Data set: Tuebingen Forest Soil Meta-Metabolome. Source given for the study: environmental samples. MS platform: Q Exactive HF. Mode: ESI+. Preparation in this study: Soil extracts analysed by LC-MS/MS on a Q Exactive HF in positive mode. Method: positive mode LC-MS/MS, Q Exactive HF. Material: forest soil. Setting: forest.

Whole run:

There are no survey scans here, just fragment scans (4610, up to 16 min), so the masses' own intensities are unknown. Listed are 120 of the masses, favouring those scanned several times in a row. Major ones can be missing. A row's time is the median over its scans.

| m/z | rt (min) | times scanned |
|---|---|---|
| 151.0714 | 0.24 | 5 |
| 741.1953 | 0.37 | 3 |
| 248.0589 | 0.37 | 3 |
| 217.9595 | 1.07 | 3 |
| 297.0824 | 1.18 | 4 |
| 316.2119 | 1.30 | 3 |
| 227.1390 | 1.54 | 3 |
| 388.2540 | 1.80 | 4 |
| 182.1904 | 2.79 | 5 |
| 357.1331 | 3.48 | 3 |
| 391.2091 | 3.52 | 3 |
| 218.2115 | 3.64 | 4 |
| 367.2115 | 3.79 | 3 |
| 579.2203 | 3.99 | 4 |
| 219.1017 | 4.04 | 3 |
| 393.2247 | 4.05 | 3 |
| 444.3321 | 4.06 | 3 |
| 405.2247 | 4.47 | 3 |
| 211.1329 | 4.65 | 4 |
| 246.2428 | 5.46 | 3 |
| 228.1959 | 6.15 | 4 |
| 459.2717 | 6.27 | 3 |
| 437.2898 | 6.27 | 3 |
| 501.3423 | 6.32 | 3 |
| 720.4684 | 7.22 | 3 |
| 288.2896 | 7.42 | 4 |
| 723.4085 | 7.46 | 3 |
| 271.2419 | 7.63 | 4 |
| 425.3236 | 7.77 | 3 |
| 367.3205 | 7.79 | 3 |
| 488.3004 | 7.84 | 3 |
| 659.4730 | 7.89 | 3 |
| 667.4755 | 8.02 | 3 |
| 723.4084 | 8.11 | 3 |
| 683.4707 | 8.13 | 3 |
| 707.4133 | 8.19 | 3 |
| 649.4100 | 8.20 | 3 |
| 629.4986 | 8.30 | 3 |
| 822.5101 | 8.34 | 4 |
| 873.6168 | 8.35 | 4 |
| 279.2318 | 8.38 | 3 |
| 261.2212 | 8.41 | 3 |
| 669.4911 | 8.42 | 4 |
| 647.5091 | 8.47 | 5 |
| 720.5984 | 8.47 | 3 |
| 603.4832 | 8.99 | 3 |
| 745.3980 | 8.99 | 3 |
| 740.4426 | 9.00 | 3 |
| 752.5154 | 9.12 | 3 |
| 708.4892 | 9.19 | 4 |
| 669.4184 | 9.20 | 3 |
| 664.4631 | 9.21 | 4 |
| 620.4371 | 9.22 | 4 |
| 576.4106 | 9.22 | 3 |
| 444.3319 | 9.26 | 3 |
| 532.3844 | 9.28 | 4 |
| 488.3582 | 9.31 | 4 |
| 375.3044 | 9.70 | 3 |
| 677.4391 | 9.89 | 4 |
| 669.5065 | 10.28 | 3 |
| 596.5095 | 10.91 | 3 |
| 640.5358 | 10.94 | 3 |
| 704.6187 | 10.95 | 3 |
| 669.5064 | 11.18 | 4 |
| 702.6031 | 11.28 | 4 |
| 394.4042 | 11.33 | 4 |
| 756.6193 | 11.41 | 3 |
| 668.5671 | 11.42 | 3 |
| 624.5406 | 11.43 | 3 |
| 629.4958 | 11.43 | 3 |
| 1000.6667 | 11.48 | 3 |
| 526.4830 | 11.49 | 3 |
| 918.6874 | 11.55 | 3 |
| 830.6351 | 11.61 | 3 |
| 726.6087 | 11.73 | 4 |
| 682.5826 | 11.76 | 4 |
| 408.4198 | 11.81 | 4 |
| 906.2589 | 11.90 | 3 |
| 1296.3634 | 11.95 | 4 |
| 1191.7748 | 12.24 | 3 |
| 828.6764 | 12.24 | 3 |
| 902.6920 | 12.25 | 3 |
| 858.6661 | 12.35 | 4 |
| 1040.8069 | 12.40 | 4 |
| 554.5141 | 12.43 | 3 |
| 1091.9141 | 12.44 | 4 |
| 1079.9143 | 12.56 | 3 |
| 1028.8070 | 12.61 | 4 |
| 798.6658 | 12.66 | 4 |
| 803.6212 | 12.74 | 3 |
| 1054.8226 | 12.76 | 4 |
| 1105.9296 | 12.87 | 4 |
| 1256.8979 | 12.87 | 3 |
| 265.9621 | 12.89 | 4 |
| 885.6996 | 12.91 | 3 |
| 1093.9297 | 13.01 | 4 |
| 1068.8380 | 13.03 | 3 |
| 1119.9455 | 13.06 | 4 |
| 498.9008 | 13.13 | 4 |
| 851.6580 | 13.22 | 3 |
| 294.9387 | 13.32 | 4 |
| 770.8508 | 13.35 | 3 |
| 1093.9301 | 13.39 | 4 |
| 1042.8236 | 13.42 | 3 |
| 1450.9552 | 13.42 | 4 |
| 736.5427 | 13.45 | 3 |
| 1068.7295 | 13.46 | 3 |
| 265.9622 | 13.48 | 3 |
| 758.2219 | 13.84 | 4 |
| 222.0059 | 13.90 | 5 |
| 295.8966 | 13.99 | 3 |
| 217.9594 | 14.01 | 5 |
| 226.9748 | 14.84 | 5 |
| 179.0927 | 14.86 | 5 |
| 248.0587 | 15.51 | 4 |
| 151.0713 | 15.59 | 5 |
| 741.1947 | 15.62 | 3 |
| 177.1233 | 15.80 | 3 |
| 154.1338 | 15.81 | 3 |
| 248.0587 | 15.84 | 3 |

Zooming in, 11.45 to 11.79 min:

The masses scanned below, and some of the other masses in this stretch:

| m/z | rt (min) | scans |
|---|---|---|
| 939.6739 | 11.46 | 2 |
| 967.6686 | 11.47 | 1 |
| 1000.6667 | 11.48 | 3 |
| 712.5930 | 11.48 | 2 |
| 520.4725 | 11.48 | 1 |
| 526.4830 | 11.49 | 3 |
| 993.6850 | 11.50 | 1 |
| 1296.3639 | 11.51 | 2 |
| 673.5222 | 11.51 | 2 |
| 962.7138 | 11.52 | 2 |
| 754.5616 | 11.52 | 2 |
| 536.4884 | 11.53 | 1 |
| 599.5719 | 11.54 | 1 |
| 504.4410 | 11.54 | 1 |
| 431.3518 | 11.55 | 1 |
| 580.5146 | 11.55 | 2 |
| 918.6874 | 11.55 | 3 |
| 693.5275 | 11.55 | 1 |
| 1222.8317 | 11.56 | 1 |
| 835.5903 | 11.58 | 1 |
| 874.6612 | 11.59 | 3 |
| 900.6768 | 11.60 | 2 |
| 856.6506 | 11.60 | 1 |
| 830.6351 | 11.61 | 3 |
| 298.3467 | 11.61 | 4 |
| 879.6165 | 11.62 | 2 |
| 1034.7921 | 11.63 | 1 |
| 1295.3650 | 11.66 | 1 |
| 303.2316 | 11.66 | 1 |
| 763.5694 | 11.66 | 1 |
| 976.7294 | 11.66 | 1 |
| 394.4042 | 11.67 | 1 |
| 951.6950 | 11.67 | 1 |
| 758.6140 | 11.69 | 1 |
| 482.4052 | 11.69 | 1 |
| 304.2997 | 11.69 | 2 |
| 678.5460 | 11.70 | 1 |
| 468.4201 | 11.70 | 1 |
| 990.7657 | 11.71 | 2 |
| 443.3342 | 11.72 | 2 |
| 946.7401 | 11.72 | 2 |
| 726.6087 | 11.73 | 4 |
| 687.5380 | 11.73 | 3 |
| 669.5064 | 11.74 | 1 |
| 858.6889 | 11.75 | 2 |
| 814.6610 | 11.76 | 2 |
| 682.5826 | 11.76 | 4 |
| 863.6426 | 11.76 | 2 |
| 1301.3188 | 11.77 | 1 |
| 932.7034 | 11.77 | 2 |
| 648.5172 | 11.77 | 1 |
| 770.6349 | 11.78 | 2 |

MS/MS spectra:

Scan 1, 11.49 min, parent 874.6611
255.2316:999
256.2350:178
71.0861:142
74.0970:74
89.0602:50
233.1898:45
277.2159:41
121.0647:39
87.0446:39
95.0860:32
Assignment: Tentative composition C48H92NO12+. Another ion of the same compound would help confirm this.
Peak formulas, by exact mass:
277.2159 = C18H29O2+
255.2316 = C16H31O2+
233.1898 = C16H25O+
71.0861 = C5H11+

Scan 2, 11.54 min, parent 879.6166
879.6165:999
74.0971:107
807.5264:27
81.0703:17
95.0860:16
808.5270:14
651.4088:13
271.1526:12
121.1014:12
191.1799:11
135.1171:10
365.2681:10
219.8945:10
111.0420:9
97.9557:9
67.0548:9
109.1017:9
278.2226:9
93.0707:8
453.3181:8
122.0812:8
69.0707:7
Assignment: Tentative composition C48H88NaO12+. A better scan would help confirm this.

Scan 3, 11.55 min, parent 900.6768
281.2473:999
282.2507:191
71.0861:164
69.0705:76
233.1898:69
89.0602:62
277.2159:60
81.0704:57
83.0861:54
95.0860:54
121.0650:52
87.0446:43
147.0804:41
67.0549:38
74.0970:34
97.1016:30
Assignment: Small ions: 121.0650 C8H9O+, 95.0860 C7H11+, 89.0602 C4H9O2+, 83.0861 C6H11+, 81.0704 C6H9+.

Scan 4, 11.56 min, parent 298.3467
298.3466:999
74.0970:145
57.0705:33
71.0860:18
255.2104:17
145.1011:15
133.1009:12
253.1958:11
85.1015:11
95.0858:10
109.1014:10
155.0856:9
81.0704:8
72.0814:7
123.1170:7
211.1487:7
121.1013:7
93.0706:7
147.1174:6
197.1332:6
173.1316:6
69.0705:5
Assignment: Composition C20H44N+; not identified further. Class: Organonitrogen compounds.
Peak formulas, by exact mass:
298.3466 = precursor
85.1015 = C6H13+
74.0970 = C4H12N+
72.0814 = C4H10N+
71.0860 = C5H11+
57.0705 = C4H9+

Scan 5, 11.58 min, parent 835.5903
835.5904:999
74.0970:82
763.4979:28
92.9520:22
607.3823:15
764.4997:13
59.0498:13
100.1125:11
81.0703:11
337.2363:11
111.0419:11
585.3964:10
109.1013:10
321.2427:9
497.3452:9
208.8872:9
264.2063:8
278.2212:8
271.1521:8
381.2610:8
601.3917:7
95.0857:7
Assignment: Small ions: 109.1013 C8H13+, 100.1125 C6H14N+, 95.0857 C7H11+, 81.0703 C6H9+.

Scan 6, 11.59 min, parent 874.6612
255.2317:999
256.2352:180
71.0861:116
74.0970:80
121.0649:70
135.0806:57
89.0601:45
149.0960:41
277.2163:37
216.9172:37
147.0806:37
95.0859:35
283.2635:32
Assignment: Tentative composition C48H92NO12+. Another ion of the same compound would help confirm this.
Peak formulas, by exact mass:
255.2317 = C16H31O2+
149.0960 = C10H13O+
135.0806 = C9H11O+
121.0649 = C8H9O+
71.0861 = C5H11+

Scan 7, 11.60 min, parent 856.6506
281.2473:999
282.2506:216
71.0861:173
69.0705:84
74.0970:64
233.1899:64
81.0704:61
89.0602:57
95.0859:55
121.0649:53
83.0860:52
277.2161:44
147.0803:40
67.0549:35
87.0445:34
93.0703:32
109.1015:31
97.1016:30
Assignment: Small ions: 121.0649 C8H9O+, 95.0859 C7H11+, 89.0602 C4H9O2+, 83.0860 C6H11+, 81.0704 C6H9+.

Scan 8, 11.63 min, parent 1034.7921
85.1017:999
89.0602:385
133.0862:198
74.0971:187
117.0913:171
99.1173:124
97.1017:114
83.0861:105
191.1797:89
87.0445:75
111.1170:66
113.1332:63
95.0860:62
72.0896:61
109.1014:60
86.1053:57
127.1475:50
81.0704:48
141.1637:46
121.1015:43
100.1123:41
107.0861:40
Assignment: Small ions: 117.0913 C6H13O2+, 111.1170 C8H15+, 109.1014 C8H13+, 99.1173 C7H15+, 97.1017 C7H13+, 95.0860 C7H11+, 89.0602 C4H9O2+, 87.0445 C4H7O2+, 85.1017 C6H13+, 83.0861 C6H11+. Often a marker: 89.0602 (polyethylene glycol unit); isomers are possible.

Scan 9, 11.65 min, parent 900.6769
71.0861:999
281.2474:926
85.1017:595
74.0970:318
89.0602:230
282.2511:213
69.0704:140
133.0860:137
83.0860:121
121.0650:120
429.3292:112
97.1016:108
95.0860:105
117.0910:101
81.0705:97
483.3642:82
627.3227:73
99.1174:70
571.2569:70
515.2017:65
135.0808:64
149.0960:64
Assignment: Small ions: 149.0960 C10H13O+, 135.0808 C9H11O+, 121.0650 C8H9O+, 117.0910 C6H13O2+, 99.1174 C7H15+, 97.1016 C7H13+, 95.0860 C7H11+, 89.0602 C4H9O2+, 85.1017 C6H13+, 83.0860 C6H11+. Often a marker: 89.0602 (polyethylene glycol unit); isomers are possible.

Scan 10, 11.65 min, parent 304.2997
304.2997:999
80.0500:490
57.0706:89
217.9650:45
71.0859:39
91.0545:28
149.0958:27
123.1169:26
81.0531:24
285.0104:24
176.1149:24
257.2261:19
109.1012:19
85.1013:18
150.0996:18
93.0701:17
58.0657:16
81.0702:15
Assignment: [M]+ of C21H38N: Cetylpyridinium, CCCCCCCCCCCCCCCC[n+]1ccccc1, or an isomer much like it. Class: Pyridines and derivatives.
Peak formulas, by exact mass:
304.2997 = precursor
91.0545 = C7H7+
80.0500 = C5H6N+
71.0859 = C5H11+
57.0706 = C4H9+
Chance of each structure for C21H38N [M]+:
Cetylpyridinium, CCCCCCCCCCCCCCCC[n+]1ccccc1, p=0.46
none of these, p=0.54

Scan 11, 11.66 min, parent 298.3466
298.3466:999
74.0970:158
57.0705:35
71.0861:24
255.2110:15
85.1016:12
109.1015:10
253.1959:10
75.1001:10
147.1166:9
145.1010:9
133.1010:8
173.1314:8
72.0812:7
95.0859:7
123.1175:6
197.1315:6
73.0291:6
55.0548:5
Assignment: Composition C20H44N+; not identified further.
Peak formulas, by exact mass:
298.3466 = precursor
85.1016 = C6H13+
74.0970 = C4H12N+
72.0812 = C4H10N+
71.0861 = C5H11+
57.0705 = C4H9+

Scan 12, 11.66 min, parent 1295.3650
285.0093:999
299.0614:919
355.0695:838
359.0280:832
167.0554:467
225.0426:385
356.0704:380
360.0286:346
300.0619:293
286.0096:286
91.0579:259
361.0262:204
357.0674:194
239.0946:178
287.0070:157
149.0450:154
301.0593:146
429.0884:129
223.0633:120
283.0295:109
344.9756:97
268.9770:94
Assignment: Reads as siloxane background ion.

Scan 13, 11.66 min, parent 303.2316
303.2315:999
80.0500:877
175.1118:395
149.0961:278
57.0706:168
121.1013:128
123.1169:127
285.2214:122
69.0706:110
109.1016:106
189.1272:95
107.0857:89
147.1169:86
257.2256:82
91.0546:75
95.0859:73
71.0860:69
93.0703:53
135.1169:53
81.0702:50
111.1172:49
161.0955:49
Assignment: Composition C20H31O2+; not identified further.
Peak formulas, by exact mass:
303.2315 = precursor
285.2214 = C20H29O+ (loss of H2O)
189.1272 = C13H17O+
175.1118 = C12H15O+
161.0955 = C11H13O+
149.0961 = C10H13O+
111.1172 = C8H15+
109.1016 = C8H13+
107.0857 = C8H11+
95.0859 = C7H11+
93.0703 = C7H9+
91.0546 = C7H7+
81.0702 = C6H9+
71.0860 = C5H11+
69.0706 = C5H9+
57.0706 = C4H9+
Chance of each structure for C20H30O2 [M+H]+:
C=CC1(C)C=C2CCC3C(C)(C(=O)O)CCCC3(C)C2CC1, p=0.12
none of these, p=0.88

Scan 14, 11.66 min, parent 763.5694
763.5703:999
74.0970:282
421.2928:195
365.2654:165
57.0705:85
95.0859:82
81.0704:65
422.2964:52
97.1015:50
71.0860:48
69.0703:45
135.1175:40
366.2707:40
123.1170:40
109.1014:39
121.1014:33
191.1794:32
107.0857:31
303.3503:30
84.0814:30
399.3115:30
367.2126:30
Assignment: Small ions: 109.1014 C8H13+, 107.0857 C8H11+, 97.1015 C7H13+, 95.0859 C7H11+, 81.0704 C6H9+, 74.0970 C4H12N+, 71.0860 C5H11+, 69.0703 C5H9+.

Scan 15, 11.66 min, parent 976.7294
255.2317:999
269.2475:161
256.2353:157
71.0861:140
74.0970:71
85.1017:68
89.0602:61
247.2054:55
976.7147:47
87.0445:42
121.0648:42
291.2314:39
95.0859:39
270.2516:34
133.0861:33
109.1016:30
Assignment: Small ions: 89.0602 C4H9O2+, 85.1017 C6H13+, 74.0970 C4H12N+.

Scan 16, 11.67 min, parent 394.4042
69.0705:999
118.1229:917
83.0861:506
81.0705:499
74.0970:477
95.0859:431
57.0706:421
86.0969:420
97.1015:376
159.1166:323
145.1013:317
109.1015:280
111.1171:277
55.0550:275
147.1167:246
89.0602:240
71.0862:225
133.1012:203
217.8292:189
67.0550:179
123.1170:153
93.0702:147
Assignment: Tentative composition C26H52NO+.
Peak formulas, by exact mass:
118.1229 = C6H16NO+
111.1171 = C8H15+
109.1015 = C8H13+
97.1015 = C7H13+
95.0859 = C7H11+
93.0702 = C7H9+
86.0969 = C5H12N+
83.0861 = C6H11+
81.0705 = C6H9+
74.0970 = C4H12N+
71.0862 = C5H11+
69.0705 = C5H9+
67.0550 = C5H7+
57.0706 = C4H9+
55.0550 = C4H7+

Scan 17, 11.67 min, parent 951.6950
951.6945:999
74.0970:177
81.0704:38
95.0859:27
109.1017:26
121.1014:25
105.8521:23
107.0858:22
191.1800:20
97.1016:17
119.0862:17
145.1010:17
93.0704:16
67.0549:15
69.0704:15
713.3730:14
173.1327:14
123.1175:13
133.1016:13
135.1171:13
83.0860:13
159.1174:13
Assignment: Small ions: 173.1327 C13H17+, 109.1017 C8H13+, 107.0858 C8H11+, 97.1016 C7H13+, 95.0859 C7H11+, 93.0704 C7H9+, 83.0860 C6H11+, 81.0704 C6H9+, 69.0704 C5H9+.

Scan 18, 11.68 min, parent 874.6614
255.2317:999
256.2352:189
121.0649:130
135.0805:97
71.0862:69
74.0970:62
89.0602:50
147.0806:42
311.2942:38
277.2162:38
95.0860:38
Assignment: Tentative composition C48H92NO12+. Another ion of the same compound would help confirm this.
Peak formulas, by exact mass:
255.2317 = C16H31O2+
147.0806 = C10H11O+
135.0805 = C9H11O+
121.0649 = C8H9O+
71.0862 = C5H11+

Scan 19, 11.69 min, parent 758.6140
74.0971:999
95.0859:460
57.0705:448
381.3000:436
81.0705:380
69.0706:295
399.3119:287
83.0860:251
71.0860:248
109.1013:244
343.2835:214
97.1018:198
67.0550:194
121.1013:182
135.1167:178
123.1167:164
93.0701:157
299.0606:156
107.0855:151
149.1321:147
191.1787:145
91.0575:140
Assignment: Small ions: 109.1013 C8H13+, 107.0855 C8H11+, 95.0859 C7H11+, 93.0701 C7H9+, 83.0860 C6H11+, 71.0860 C5H11+.

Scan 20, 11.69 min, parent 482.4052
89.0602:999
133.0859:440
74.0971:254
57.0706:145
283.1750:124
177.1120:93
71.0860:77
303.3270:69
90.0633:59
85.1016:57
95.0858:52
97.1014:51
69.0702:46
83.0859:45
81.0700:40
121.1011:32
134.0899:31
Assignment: Composition C25H56NO7+; not identified further.
Peak formulas, by exact mass:
283.1750 = C12H27O7+
97.1014 = C7H13+
95.0858 = C7H11+
85.1016 = C6H13+
83.0859 = C6H11+
81.0700 = C6H9+
71.0860 = C5H11+
69.0702 = C5H9+
57.0706 = C4H9+

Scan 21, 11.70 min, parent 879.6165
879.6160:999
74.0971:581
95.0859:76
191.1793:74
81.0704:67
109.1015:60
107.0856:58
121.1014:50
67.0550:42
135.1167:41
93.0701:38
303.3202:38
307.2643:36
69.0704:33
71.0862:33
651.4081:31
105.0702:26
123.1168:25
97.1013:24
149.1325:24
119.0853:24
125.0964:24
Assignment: Small ions: 109.1015 C8H13+, 107.0856 C8H11+, 95.0859 C7H11+, 93.0701 C7H9+, 81.0704 C6H9+, 69.0704 C5H9+.

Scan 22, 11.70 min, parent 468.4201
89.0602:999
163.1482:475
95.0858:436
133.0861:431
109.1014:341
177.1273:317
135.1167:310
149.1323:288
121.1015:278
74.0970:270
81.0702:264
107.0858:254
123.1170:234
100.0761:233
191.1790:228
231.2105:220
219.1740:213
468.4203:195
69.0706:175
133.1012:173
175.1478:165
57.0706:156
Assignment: Small ions: 163.1482 C12H19+, 149.1323 C11H17+, 109.1014 C8H13+, 107.0858 C8H11+, 100.0761 C5H10NO+, 95.0858 C7H11+, 89.0602 C4H9O2+, 81.0702 C6H9+. Often a marker: 89.0602 (polyethylene glycol unit); isomers are possible.

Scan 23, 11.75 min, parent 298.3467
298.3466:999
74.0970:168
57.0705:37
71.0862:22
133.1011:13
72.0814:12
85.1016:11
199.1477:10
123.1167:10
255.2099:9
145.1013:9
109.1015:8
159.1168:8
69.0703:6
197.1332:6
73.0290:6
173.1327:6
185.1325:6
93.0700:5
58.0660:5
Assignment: Composition C20H44N+; not identified further. Class: Organonitrogen compounds.
Peak formulas, by exact mass:
298.3466 = precursor
85.1016 = C6H13+
74.0970 = C4H12N+
72.0814 = C4H10N+
71.0862 = C5H11+
57.0705 = C4H9+

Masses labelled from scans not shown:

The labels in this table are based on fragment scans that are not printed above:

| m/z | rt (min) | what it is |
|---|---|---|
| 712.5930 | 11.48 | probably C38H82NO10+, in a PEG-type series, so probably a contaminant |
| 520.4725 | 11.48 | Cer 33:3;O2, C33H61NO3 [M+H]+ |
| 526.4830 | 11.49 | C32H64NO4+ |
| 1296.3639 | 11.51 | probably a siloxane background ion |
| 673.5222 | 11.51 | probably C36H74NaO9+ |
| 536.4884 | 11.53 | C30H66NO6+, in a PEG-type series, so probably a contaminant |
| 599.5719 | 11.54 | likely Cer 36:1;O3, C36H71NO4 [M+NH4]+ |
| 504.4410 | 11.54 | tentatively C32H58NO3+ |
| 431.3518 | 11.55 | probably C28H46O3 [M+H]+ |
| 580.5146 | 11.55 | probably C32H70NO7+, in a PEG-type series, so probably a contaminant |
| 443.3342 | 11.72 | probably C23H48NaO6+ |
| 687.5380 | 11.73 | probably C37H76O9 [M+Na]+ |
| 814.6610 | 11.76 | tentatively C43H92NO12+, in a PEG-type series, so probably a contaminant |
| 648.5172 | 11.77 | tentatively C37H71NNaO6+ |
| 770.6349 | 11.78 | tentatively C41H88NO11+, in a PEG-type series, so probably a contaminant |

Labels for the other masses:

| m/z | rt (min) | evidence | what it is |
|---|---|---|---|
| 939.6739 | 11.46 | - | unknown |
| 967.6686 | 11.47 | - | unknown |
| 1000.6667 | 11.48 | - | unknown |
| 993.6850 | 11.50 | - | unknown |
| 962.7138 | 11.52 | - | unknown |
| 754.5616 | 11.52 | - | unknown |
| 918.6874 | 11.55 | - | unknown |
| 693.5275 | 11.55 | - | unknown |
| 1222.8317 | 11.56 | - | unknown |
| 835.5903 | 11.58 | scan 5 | unknown |
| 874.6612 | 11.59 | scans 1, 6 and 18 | tentatively C48H92NO12+ |
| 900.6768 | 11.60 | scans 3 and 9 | unknown |
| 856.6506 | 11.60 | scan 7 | unknown |
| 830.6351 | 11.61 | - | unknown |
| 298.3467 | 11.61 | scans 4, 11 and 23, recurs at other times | C20H44N+ (perhaps background, or a peak's tail) |
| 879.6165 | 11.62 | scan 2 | tentatively C48H88NaO12+ |
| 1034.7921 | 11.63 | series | probably an ethoxylated polymer, in a series 44.026 Da apart in neutral mass |
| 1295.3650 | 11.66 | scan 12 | probably a siloxane background ion |
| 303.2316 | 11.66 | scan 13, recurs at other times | C20H31O2+ (perhaps background, or a peak's tail) |
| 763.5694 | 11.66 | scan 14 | unknown |
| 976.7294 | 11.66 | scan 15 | unknown |
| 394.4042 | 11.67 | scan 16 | tentatively C26H52NO+ |
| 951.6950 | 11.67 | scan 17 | unknown |
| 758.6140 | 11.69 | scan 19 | unknown |
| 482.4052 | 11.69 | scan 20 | C25H56NO7+ |
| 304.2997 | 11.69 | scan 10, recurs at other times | Cetylpyridinium or an isomer, C21H38N [M]+, usually a lab contaminant (perhaps background, or a peak's tail) |
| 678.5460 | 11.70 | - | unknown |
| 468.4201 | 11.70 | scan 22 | unknown |
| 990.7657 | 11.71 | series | probably an ethoxylated polymer, in a series 44.026 Da apart in neutral mass |
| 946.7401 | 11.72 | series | probably an ethoxylated polymer, in a series 44.026 Da apart in neutral mass |
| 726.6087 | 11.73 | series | probably an ethoxylated polymer, in a series 44.026 Da apart in neutral mass |
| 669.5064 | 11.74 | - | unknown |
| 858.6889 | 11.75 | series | probably an ethoxylated polymer, in a series 44.026 Da apart in neutral mass |
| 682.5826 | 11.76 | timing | probably [M+NH4]+ of the molecule that gives 687.5380 (C37H76O9) |
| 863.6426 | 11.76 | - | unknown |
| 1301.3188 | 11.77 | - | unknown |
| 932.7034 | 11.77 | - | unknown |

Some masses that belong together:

- At 11.73 min, 2 masses probably come from one molecule, C37H76O9: 687.5380 [M+Na]+ and 682.5826 [M+NH4]+.